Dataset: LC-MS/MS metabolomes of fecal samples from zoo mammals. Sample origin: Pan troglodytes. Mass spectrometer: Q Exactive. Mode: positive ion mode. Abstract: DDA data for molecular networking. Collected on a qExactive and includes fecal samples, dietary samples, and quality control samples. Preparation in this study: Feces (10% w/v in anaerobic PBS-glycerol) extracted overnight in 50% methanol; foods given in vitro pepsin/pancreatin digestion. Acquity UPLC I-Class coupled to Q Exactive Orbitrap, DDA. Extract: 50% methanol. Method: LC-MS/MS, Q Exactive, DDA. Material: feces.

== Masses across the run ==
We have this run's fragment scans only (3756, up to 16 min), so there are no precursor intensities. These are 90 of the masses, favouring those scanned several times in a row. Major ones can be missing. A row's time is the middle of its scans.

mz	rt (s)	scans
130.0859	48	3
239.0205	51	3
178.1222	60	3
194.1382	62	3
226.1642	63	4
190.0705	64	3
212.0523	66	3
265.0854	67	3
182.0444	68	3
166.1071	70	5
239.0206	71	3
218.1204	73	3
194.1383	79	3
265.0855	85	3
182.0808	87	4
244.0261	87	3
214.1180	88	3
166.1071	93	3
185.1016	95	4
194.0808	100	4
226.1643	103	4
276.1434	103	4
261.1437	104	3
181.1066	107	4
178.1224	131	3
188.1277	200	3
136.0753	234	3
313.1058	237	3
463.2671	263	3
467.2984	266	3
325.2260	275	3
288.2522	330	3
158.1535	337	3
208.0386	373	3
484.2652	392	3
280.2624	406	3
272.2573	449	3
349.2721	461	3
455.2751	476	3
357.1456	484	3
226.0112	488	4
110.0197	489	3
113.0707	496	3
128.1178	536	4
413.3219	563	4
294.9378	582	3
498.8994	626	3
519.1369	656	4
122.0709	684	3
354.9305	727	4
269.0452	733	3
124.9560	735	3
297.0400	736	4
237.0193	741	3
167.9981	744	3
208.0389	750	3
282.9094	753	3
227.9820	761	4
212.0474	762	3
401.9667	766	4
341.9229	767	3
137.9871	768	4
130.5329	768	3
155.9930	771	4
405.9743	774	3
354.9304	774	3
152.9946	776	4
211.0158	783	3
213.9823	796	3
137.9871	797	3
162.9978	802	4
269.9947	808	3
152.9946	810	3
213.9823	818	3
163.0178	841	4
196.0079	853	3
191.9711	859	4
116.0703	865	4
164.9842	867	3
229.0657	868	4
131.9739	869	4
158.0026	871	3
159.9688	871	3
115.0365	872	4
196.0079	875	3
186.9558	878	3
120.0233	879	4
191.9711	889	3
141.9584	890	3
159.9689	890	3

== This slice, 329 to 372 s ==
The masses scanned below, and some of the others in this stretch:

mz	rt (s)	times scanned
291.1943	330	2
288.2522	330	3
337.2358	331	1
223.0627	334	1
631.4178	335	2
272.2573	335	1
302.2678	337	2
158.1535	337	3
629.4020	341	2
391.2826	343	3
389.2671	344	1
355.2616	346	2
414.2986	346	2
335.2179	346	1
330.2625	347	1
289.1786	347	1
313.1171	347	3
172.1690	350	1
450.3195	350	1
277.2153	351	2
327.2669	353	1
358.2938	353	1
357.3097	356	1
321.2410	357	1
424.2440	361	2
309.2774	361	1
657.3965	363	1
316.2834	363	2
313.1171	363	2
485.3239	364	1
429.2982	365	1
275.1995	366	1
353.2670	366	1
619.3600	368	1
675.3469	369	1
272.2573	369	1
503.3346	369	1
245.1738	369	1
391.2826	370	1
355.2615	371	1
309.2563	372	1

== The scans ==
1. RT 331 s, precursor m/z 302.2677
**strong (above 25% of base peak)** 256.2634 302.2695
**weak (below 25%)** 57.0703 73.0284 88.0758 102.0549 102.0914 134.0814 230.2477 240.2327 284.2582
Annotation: C17H36NO3+; most likely C17H35NO3 as [M+H]+. No structure assigned. (p = 0.73).
Peak formulas, by exact mass:
302.2695 C17H36NO3+ (precursor)
284.2582 C17H34NO2+ loss of H2O
256.2634 C16H34NO+ loss of CH2O2
240.2327 C15H30NO+ loss of C2H6O2
230.2477 C14H32NO+ loss of C3H4O2
134.0814 C5H12NO3+ loss of C12H24
102.0914 C5H12NO+
102.0549 C4H8NO2+
88.0758 C4H10NO+
73.0284 C3H5O2+
57.0703 C4H9+

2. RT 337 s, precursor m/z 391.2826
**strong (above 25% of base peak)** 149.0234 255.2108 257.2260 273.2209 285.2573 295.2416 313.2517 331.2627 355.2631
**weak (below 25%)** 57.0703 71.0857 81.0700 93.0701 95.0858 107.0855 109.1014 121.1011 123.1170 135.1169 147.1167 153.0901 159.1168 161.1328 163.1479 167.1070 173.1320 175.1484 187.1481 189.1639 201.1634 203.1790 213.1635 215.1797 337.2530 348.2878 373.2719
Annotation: Ion formula C24H39O4+; adduct and structure open. (p = 0.99). Class: Steroids and steroid derivatives.
Peak formulas, by exact mass:
355.2631 C24H35O2+ loss of 2 H2O
337.2530 C24H33O+ loss of 3 H2O
331.2627 C22H35O2+ loss of C2H4O2
313.2517 C22H33O+ loss of C2H6O3
295.2416 C22H31+
285.2573 C21H33+ loss of C3H6O4
273.2209 C19H29O+ loss of C5H10O3
257.2260 C19H29+ loss of C5H10O4
255.2108 C19H27+ loss of C5H12O4
215.1797 C16H23+ loss of C8H16O4
213.1635 C16H21+ loss of C8H18O4
203.1790 C15H23+ loss of C9H16O4
201.1634 C15H21+ loss of C9H18O4
189.1639 C14H21+
187.1481 C14H19+
175.1484 C13H19+
173.1320 C13H17+
167.1070 C10H15O2+
163.1479 C12H19+
161.1328 C12H17+
159.1168 C12H15+
153.0901 C9H13O2+
149.0234 C8H5O3+
147.1167 C11H15+
135.1169 C10H15+
123.1170 C9H15+
121.1011 C9H13+
109.1014 C8H13+
107.0855 C8H11+
95.0858 C7H11+
93.0701 C7H9+
81.0700 C6H9+
71.0857 C5H11+
57.0703 C4H9+

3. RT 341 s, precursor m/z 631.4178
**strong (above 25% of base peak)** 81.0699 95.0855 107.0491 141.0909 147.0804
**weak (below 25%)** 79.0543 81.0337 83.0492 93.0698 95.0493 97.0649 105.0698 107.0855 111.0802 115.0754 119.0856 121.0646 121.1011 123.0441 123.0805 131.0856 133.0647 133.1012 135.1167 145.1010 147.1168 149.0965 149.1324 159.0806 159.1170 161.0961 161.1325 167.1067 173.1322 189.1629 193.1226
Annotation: Tentative composition C37H59O8+. (p = 0.70).
Peak formulas, by exact mass:
193.1226 C12H17O2+
189.1629 C14H21+
173.1322 C13H17+
167.1067 C10H15O2+
161.1325 C12H17+
161.0961 C11H13O+
159.1170 C12H15+
159.0806 C11H11O+
149.1324 C11H17+
149.0965 C10H13O+
147.1168 C11H15+
147.0804 C10H11O+
145.1010 C11H13+
141.0909 C8H13O2+
135.1167 C10H15+
133.1012 C10H13+
133.0647 C9H9O+
131.0856 C10H11+
123.0805 C8H11O+
123.0441 C7H7O2+
121.1011 C9H13+
121.0646 C8H9O+
119.0856 C9H11+
115.0754 C6H11O2+
111.0802 C7H11O+
107.0855 C8H11+
107.0491 C7H7O+
105.0698 C8H9+
97.0649 C6H9O+
95.0855 C7H11+
95.0493 C6H7O+
93.0698 C7H9+
83.0492 C5H7O+
81.0699 C6H9+
81.0337 C5H5O+
79.0543 C6H7+

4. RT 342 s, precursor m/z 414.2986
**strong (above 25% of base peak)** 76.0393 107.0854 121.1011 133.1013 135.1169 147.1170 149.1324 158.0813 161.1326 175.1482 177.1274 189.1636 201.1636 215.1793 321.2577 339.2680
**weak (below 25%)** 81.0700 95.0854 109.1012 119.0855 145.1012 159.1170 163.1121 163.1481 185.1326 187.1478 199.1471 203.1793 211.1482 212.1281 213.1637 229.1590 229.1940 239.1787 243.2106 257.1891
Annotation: Ion formula C26H40NO3+; adduct and structure open. (p = 1.00). Class: Steroids and steroid derivatives.
Peak formulas, by exact mass:
339.2680 C24H35O+ loss of C2H5NO2
321.2577 C24H33+ loss of C2H7NO3
257.1891 C18H25O+ loss of C8H15NO2
243.2106 C18H27+ loss of C8H13NO3
239.1787 C18H23+ loss of C8H17NO3
229.1590 C16H21O+ loss of C10H19NO2
215.1793 C16H23+ loss of C10H17NO3
213.1637 C16H21+
212.1281 C11H18NO3+
211.1482 C16H19+
203.1793 C15H23+
201.1636 C15H21+
199.1471 C15H19+
189.1636 C14H21+
187.1478 C14H19+
185.1326 C14H17+
177.1274 C12H17O+
175.1482 C13H19+
163.1481 C12H19+
163.1121 C11H15O+
161.1326 C12H17+
159.1170 C12H15+
158.0813 C7H12NO3+
149.1324 C11H17+
147.1170 C11H15+
145.1012 C11H13+
135.1169 C10H15+
133.1013 C10H13+
121.1011 C9H13+
119.0855 C9H11+
109.1012 C8H13+
107.0854 C8H11+
95.0854 C7H11+
81.0700 C6H9+
76.0393 C2H6NO2+

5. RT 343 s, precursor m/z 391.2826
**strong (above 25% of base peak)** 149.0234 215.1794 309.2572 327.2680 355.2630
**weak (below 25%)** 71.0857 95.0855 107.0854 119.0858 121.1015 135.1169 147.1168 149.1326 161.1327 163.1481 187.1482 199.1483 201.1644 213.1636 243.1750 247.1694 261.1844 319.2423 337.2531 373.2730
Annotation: [M+H]+ of C24H38O4. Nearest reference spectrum 12-Ketolithocholic acid, CC(CCC(=O)O)C1CCC2C3CCC4CC(O)CCC4(C)C3CC(=O)C12C; the fit is partial, so an isomer is as likely. Class: Lipids and lipid-like molecules > Steroids and steroid derivatives.
Peak formulas, by exact mass:
373.2730 C24H37O3+ loss of H2O
355.2630 C24H35O2+ loss of 2 H2O
337.2531 C24H33O+ loss of 3 H2O
327.2680 C23H35O+ loss of CH2O2 + H2O
319.2423 C24H31+
309.2572 C23H33+
261.1844 C17H25O2+ loss of C7H14O2
247.1694 C16H23O2+ loss of C8H16O2
215.1794 C16H23+ loss of C8H16O4
213.1636 C16H21+ loss of C8H18O4
201.1644 C15H21+ loss of C9H18O4
199.1483 C15H19+ loss of C9H20O4
187.1482 C14H19+
163.1481 C12H19+
161.1327 C12H17+
149.1326 C11H17+
147.1168 C11H15+
135.1169 C10H15+
121.1015 C9H13+
119.0858 C9H11+
107.0854 C8H11+
95.0855 C7H11+

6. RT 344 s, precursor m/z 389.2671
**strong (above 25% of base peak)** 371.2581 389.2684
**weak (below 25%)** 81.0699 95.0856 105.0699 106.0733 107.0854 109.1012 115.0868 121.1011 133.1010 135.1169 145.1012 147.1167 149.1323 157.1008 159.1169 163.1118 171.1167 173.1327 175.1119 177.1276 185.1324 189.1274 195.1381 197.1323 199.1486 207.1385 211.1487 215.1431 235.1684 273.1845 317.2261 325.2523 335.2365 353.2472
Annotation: C24H37O4+; most likely C24H36O4 as [M+H]+. No structure assigned. (p = 0.82). Class: Steroids and steroid derivatives.
Ranked candidates:
3beta-Hydroxy-7-oxochol-5-en-24-oic Acid, CC(CCC(=O)O)C1CCC2C3C(=O)C=C4CC(O)CCC4(C)C3CCC12C as [M+H]+, p=0.43
3beta-Hydroxy-11-oxo-5beta-chol-8-en-24-oic Acid, CC(CCC(=O)O)C1CCC2C3=C(C(=O)CC21C)C1(C)CCC(O)CC1CC3 as [M+H]+, p=0.07
3,6-Diketocholanic acid, CC(CCC(=O)O)C1CCC2C3CC(=O)C4CC(=O)CCC4(C)C3CCC12C as [M+H]+, p=0.06
CC(CCC(=O)O)C1CCC2C3C(=O)C(O)C4CC(O)CCC4(C)C3CCC12C as [M+H-H2O]+, p=0.05
none of these, p=0.39
Peak formulas, by exact mass:
389.2684 C24H37O4+ (precursor)
371.2581 C24H35O3+ loss of H2O
353.2472 C24H33O2+ loss of 2 H2O
335.2365 C24H31O+ loss of 3 H2O
325.2523 C23H33O+ loss of CH2O2 + H2O
317.2261 C24H29+
273.1845 C18H25O2+ loss of C6H12O2
235.1684 C15H23O2+ loss of C9H14O2
215.1431 C15H19O+ loss of C9H18O3
211.1487 C16H19+ loss of C8H18O4
207.1385 C13H19O2+ loss of C11H18O2
199.1486 C15H19+ loss of C9H18O4
197.1323 C15H17+ loss of C9H20O4
195.1381 C12H19O2+ loss of C12H18O2
189.1274 C13H17O+
185.1324 C14H17+
177.1276 C12H17O+
175.1119 C12H15O+
173.1327 C13H17+
171.1167 C13H15+
163.1118 C11H15O+
159.1169 C12H15+
157.1008 C12H13+
149.1323 C11H17+
147.1167 C11H15+
145.1012 C11H13+
135.1169 C10H15+
133.1010 C10H13+
121.1011 C9H13+
109.1012 C8H13+
107.0854 C8H11+
105.0699 C8H9+
95.0856 C7H11+
81.0699 C6H9+

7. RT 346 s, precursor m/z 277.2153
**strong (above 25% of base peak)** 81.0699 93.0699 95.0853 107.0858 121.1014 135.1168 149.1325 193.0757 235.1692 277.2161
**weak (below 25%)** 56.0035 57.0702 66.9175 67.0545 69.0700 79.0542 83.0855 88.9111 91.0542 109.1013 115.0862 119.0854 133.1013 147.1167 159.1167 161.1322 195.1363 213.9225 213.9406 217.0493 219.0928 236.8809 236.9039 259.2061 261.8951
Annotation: Ion formula C18H29O2+; adduct and structure open. (p = 1.00).
Peak formulas, by exact mass:
277.2161 C18H29O2+ (precursor)
259.2061 C18H27O+ loss of H2O
235.1692 C15H23O2+ loss of C3H6
161.1322 C12H17+ loss of C6H12O2
159.1167 C12H15+ loss of C6H14O2
149.1325 C11H17+ loss of C7H12O2
147.1167 C11H15+ loss of C7H14O2
135.1168 C10H15+ loss of C8H14O2
133.1013 C10H13+ loss of C8H16O2
121.1014 C9H13+ loss of C9H16O2
119.0854 C9H11+ loss of C9H18O2
109.1013 C8H13+ loss of C10H16O2
107.0858 C8H11+ loss of C10H18O2
95.0853 C7H11+ loss of C11H18O2
93.0699 C7H9+ loss of C11H20O2
91.0542 C7H7+ loss of C11H22O2
83.0855 C6H11+ loss of C12H18O2
81.0699 C6H9+ loss of C12H20O2
79.0542 C6H7+ loss of C12H22O2
69.0700 C5H9+
67.0545 C5H7+
57.0702 C4H9+

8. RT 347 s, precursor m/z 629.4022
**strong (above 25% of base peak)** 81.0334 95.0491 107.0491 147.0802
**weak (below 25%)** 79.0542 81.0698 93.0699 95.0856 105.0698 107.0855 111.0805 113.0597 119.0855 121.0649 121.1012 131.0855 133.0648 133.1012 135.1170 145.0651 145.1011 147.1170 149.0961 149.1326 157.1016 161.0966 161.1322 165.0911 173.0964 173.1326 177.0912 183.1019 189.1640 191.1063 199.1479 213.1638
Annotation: Tentative composition C37H57O8+. (p = 0.76).
Peak formulas, by exact mass:
213.1638 C16H21+
199.1479 C15H19+
191.1063 C12H15O2+
189.1640 C14H21+
183.1019 C10H15O3+
177.0912 C11H13O2+
173.1326 C13H17+
173.0964 C12H13O+
165.0911 C10H13O2+
161.1322 C12H17+
161.0966 C11H13O+
157.1016 C12H13+
149.1326 C11H17+
149.0961 C10H13O+
147.1170 C11H15+
147.0802 C10H11O+
145.1011 C11H13+
145.0651 C10H9O+
135.1170 C10H15+
133.1012 C10H13+
133.0648 C9H9O+
131.0855 C10H11+
121.1012 C9H13+
121.0649 C8H9O+
119.0855 C9H11+
113.0597 C6H9O2+
111.0805 C7H11O+
107.0855 C8H11+
107.0491 C7H7O+
105.0698 C8H9+
95.0856 C7H11+
95.0491 C6H7O+
93.0699 C7H9+
81.0698 C6H9+
81.0334 C5H5O+
79.0542 C6H7+

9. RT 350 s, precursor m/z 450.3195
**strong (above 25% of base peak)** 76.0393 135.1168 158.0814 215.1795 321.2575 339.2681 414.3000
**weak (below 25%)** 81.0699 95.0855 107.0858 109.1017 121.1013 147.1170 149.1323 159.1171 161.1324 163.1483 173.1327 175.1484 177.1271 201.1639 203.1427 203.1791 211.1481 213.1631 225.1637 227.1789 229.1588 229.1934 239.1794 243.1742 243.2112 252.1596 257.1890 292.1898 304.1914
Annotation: Glycoursodeoxycholic acid, CC(CCC(=O)NCC(=O)O)C1CCC2C3C(O)CC4CC(O)CCC4(C)C3CCC12C or a close isomer (C26H43NO5, [M+H]+). (p = 0.97). Class: Steroids and steroid derivatives.
Ranked candidates for C26H43NO5 [M+H]+:
Glycoursodeoxycholic acid, CC(CCC(=O)NCC(=O)O)C1CCC2C3C(O)CC4CC(O)CCC4(C)C3CCC12C, p=0.30
glycodeoxycholic acid, CC(CCC(=O)NCC(=O)O)C1CCC2C3CCC4CC(O)CCC4(C)C3CC(O)C12C, p=0.10
Glycohyodeoxycholic acid, CC(CCC(=O)NCC(=O)O)C1CCC2C3CC(O)C4CC(O)CCC4(C)C3CCC12C, p=0.05
none of these, p=0.55
Peak formulas, by exact mass:
414.3000 C26H40NO3+ loss of 2 H2O
339.2681 C24H35O+
321.2575 C24H33+
304.1914 C18H26NO3+ loss of C8H18O2
292.1898 C17H26NO3+ loss of C9H18O2
257.1890 C18H25O+ loss of C8H19NO4
252.1596 C14H22NO3+ loss of C12H22O2
243.2112 C18H27+
243.1742 C17H23O+
239.1794 C18H23+
229.1588 C16H21O+
227.1789 C17H23+
225.1637 C17H21+
215.1795 C16H23+
213.1631 C16H21+
211.1481 C16H19+
203.1791 C15H23+
203.1427 C14H19O+
201.1639 C15H21+
177.1271 C12H17O+
175.1484 C13H19+
173.1327 C13H17+
163.1483 C12H19+
161.1324 C12H17+
159.1171 C12H15+
158.0814 C7H12NO3+
149.1323 C11H17+
147.1170 C11H15+
135.1168 C10H15+
121.1013 C9H13+
109.1017 C8H13+
107.0858 C8H11+
95.0855 C7H11+
81.0699 C6H9+
76.0393 C2H6NO2+

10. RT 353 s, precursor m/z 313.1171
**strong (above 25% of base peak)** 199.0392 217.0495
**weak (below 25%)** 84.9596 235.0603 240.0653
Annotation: Ion C17H17N2O4+; neutral C17H16N2O4, RDBE 11; structure open.
Peak formulas, by exact mass:
240.0653 C14H10NO3+ loss of C3H7NO
217.0495 C12H9O4+ loss of C5H8N2
199.0392 C12H7O3+ loss of C5H10N2O

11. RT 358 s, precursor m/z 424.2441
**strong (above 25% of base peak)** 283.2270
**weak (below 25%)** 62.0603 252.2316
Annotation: [M+H]+ of LPE 14:1, C19H38NO7P (rule-based lipid annotation).
Peak formulas, by exact mass:
283.2270 C17H31O3+ loss of C2H8NO4P
252.2316 C16H30NO+ loss of C3H9O6P
62.0603 C2H8NO+

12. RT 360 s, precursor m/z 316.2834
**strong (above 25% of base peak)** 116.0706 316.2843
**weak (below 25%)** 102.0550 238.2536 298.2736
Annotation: Ion formula C18H38NO3+; adduct and structure open. (p = 1.00).
Peak formulas, by exact mass:
316.2843 C18H38NO3+ (precursor)
298.2736 C18H36NO2+ loss of H2O
238.2536 C16H32N+ loss of C2H6O3
116.0706 C5H10NO2+
102.0550 C4H8NO2+

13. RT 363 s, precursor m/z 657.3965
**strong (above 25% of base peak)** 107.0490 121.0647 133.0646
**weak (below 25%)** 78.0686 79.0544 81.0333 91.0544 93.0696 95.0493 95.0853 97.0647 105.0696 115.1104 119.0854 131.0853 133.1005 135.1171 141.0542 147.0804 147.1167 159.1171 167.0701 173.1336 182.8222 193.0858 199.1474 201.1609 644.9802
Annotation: Tentative composition C38H57O9+. (p = 0.57).
Peak formulas, by exact mass:
199.1474 C15H19+
193.0858 C11H13O3+
167.0701 C9H11O3+
159.1171 C12H15+
147.1167 C11H15+
147.0804 C10H11O+
141.0542 C7H9O3+
135.1171 C10H15+
133.1005 C10H13+
133.0646 C9H9O+
131.0853 C10H11+
121.0647 C8H9O+
119.0854 C9H11+
107.0490 C7H7O+
105.0696 C8H9+
97.0647 C6H9O+
95.0853 C7H11+
95.0493 C6H7O+
93.0696 C7H9+
91.0544 C7H7+
81.0333 C5H5O+
79.0544 C6H7+

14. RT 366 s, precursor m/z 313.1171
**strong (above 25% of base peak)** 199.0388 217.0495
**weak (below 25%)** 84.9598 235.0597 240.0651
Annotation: C17H17N2O4+ fits the precursor's mass; [M+H]+ of C17H16N2O4. Structure not assigned.
Peak formulas, by exact mass:
240.0651 C14H10NO3+ loss of C3H7NO
217.0495 C12H9O4+ loss of C5H8N2
199.0388 C12H7O3+ loss of C5H10N2O

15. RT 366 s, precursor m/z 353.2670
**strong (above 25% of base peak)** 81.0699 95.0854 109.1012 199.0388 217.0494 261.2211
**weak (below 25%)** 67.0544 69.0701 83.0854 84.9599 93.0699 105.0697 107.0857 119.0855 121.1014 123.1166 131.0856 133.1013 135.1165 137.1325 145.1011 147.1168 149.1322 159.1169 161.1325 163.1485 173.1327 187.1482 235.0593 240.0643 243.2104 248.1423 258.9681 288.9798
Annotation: Ion formula C21H37O4+; adduct and structure open. (p = 0.99).
Peak formulas, by exact mass:
261.2211 C18H29O+ loss of C3H8O3
243.2104 C18H27+
187.1482 C14H19+
173.1327 C13H17+
163.1485 C12H19+ loss of C9H18O4
161.1325 C12H17+ loss of C9H20O4
159.1169 C12H15+
149.1322 C11H17+
147.1168 C11H15+
145.1011 C11H13+
137.1325 C10H17+
135.1165 C10H15+
133.1013 C10H13+
131.0856 C10H11+
123.1166 C9H15+
121.1014 C9H13+
119.0855 C9H11+
109.1012 C8H13+
107.0857 C8H11+
105.0697 C8H9+
95.0854 C7H11+
93.0699 C7H9+
83.0854 C6H11+
81.0699 C6H9+
69.0701 C5H9+
67.0544 C5H7+

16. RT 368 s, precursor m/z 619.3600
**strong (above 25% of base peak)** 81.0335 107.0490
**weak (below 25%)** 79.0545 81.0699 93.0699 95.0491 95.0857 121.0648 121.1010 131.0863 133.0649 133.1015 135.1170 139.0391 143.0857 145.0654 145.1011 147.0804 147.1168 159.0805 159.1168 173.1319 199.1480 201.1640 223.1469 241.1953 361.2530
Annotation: Tentative composition C38H51O7+. (p = 0.55).
Peak formulas, by exact mass:
361.2530 C26H33O+
241.1953 C18H25+
201.1640 C15H21+
199.1480 C15H19+
173.1319 C13H17+
159.1168 C12H15+
159.0805 C11H11O+
147.1168 C11H15+
147.0804 C10H11O+
145.1011 C11H13+
145.0654 C10H9O+
143.0857 C11H11+
139.0391 C7H7O3+
135.1170 C10H15+
133.1015 C10H13+
133.0649 C9H9O+
131.0863 C10H11+
121.1010 C9H13+
121.0648 C8H9O+
107.0490 C7H7O+
95.0857 C7H11+
95.0491 C6H7O+
93.0699 C7H9+
81.0699 C6H9+
81.0335 C5H5O+
79.0545 C6H7+

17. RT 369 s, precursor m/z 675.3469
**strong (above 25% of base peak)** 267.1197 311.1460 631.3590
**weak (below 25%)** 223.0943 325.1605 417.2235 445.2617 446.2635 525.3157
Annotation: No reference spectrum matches. Formula candidates: C38H50F3O7+ 0.08. Losses from the precursor: CO2 to 631.3590.

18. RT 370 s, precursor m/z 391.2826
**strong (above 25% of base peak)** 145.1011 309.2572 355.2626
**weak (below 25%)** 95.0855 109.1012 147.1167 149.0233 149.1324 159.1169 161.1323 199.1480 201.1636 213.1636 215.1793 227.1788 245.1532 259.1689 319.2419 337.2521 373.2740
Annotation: 12-Ketolithocholic acid, C24H38O4, [M+H]+, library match (level 2). SMILES CC(CCC(=O)O)C1CCC2C3CCC4CC(O)CCC4(C)C3CC(=O)C12C. Compound class: Lipids and lipid-like molecules / Steroids and steroid derivatives.
Peak formulas, by exact mass:
373.2740 C24H37O3+ loss of H2O
355.2626 C24H35O2+ loss of 2 H2O
337.2521 C24H33O+ loss of 3 H2O
319.2419 C24H31+
309.2572 C23H33+
259.1689 C17H23O2+ loss of C7H16O2
245.1532 C16H21O2+ loss of C8H18O2
227.1788 C17H23+ loss of C7H16O4
215.1793 C16H23+ loss of C8H16O4
213.1636 C16H21+ loss of C8H18O4
201.1636 C15H21+ loss of C9H18O4
199.1480 C15H19+ loss of C9H20O4
161.1323 C12H17+
159.1169 C12H15+
149.1324 C11H17+
147.1167 C11H15+
145.1011 C11H13+
109.1012 C8H13+
95.0855 C7H11+

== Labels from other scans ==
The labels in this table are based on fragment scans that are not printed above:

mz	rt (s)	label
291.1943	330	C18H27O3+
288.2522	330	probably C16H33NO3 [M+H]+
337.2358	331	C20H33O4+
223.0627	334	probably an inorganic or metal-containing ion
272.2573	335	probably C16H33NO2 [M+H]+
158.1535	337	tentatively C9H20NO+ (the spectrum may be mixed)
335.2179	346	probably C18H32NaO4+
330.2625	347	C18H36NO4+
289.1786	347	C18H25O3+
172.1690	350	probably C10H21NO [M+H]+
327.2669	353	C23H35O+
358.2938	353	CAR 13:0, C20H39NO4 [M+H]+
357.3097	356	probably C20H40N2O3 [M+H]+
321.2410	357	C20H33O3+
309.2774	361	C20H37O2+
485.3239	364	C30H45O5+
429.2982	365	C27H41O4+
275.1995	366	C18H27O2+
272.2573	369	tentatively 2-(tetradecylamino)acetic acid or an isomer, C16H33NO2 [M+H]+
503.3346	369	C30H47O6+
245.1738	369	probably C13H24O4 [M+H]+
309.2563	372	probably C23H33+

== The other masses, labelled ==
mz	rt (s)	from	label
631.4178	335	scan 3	tentatively C37H59O8+
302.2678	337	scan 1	probably C17H35NO3 [M+H]+
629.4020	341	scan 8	tentatively C37H57O8+
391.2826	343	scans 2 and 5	tentatively 12-Ketolithocholic acid or an isomer, C24H38O4 [M+H]+
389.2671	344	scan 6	probably C24H36O4 [M+H]+
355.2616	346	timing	probably [M+H-2H2O]+ of the molecule that gives 391.2826 (tentatively 12-Ketolithocholic acid or an isomer)
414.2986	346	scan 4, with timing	probably [M+H-2H2O]+ of the molecule that gives 450.3195 (Glycoursodeoxycholic acid or an isomer)
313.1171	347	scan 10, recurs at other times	C17H17N2O4+ (perhaps background, or a peak's tail)
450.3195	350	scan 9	Glycoursodeoxycholic acid or an isomer, C26H43NO5 [M+H]+
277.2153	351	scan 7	C18H29O2+
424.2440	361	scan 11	LPE 14:1, C19H38NO7P [M+H]+
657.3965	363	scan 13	tentatively C38H57O9+
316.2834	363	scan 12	C18H38NO3+
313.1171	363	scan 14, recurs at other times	probably C17H16N2O4 [M+H]+ (perhaps background, or a peak's tail)
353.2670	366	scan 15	C21H37O4+
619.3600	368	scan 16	tentatively C38H51O7+
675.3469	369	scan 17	not assigned
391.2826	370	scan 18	putatively 12-Ketolithocholic acid, C24H38O4 [M+H]+
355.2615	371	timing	probably [M+H-2H2O]+ of the molecule that gives 391.2826 (putatively 12-Ketolithocholic acid)

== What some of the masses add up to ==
- At 343 s, 2 masses probably come from one molecule, tentatively 12-Ketolithocholic acid or an isomer (C24H38O4): 391.2826 [M+H]+ and 355.2616 [M+H-2H2O]+.
- At 350 s, 2 masses probably come from one molecule, Glycoursodeoxycholic acid or an isomer (C26H43NO5): 450.3195 [M+H]+ and 414.2986 [M+H-2H2O]+.
- At 370 s, 2 masses probably come from one molecule, putatively 12-Ketolithocholic acid (C24H38O4): 391.2826 [M+H]+ and 355.2615 [M+H-2H2O]+.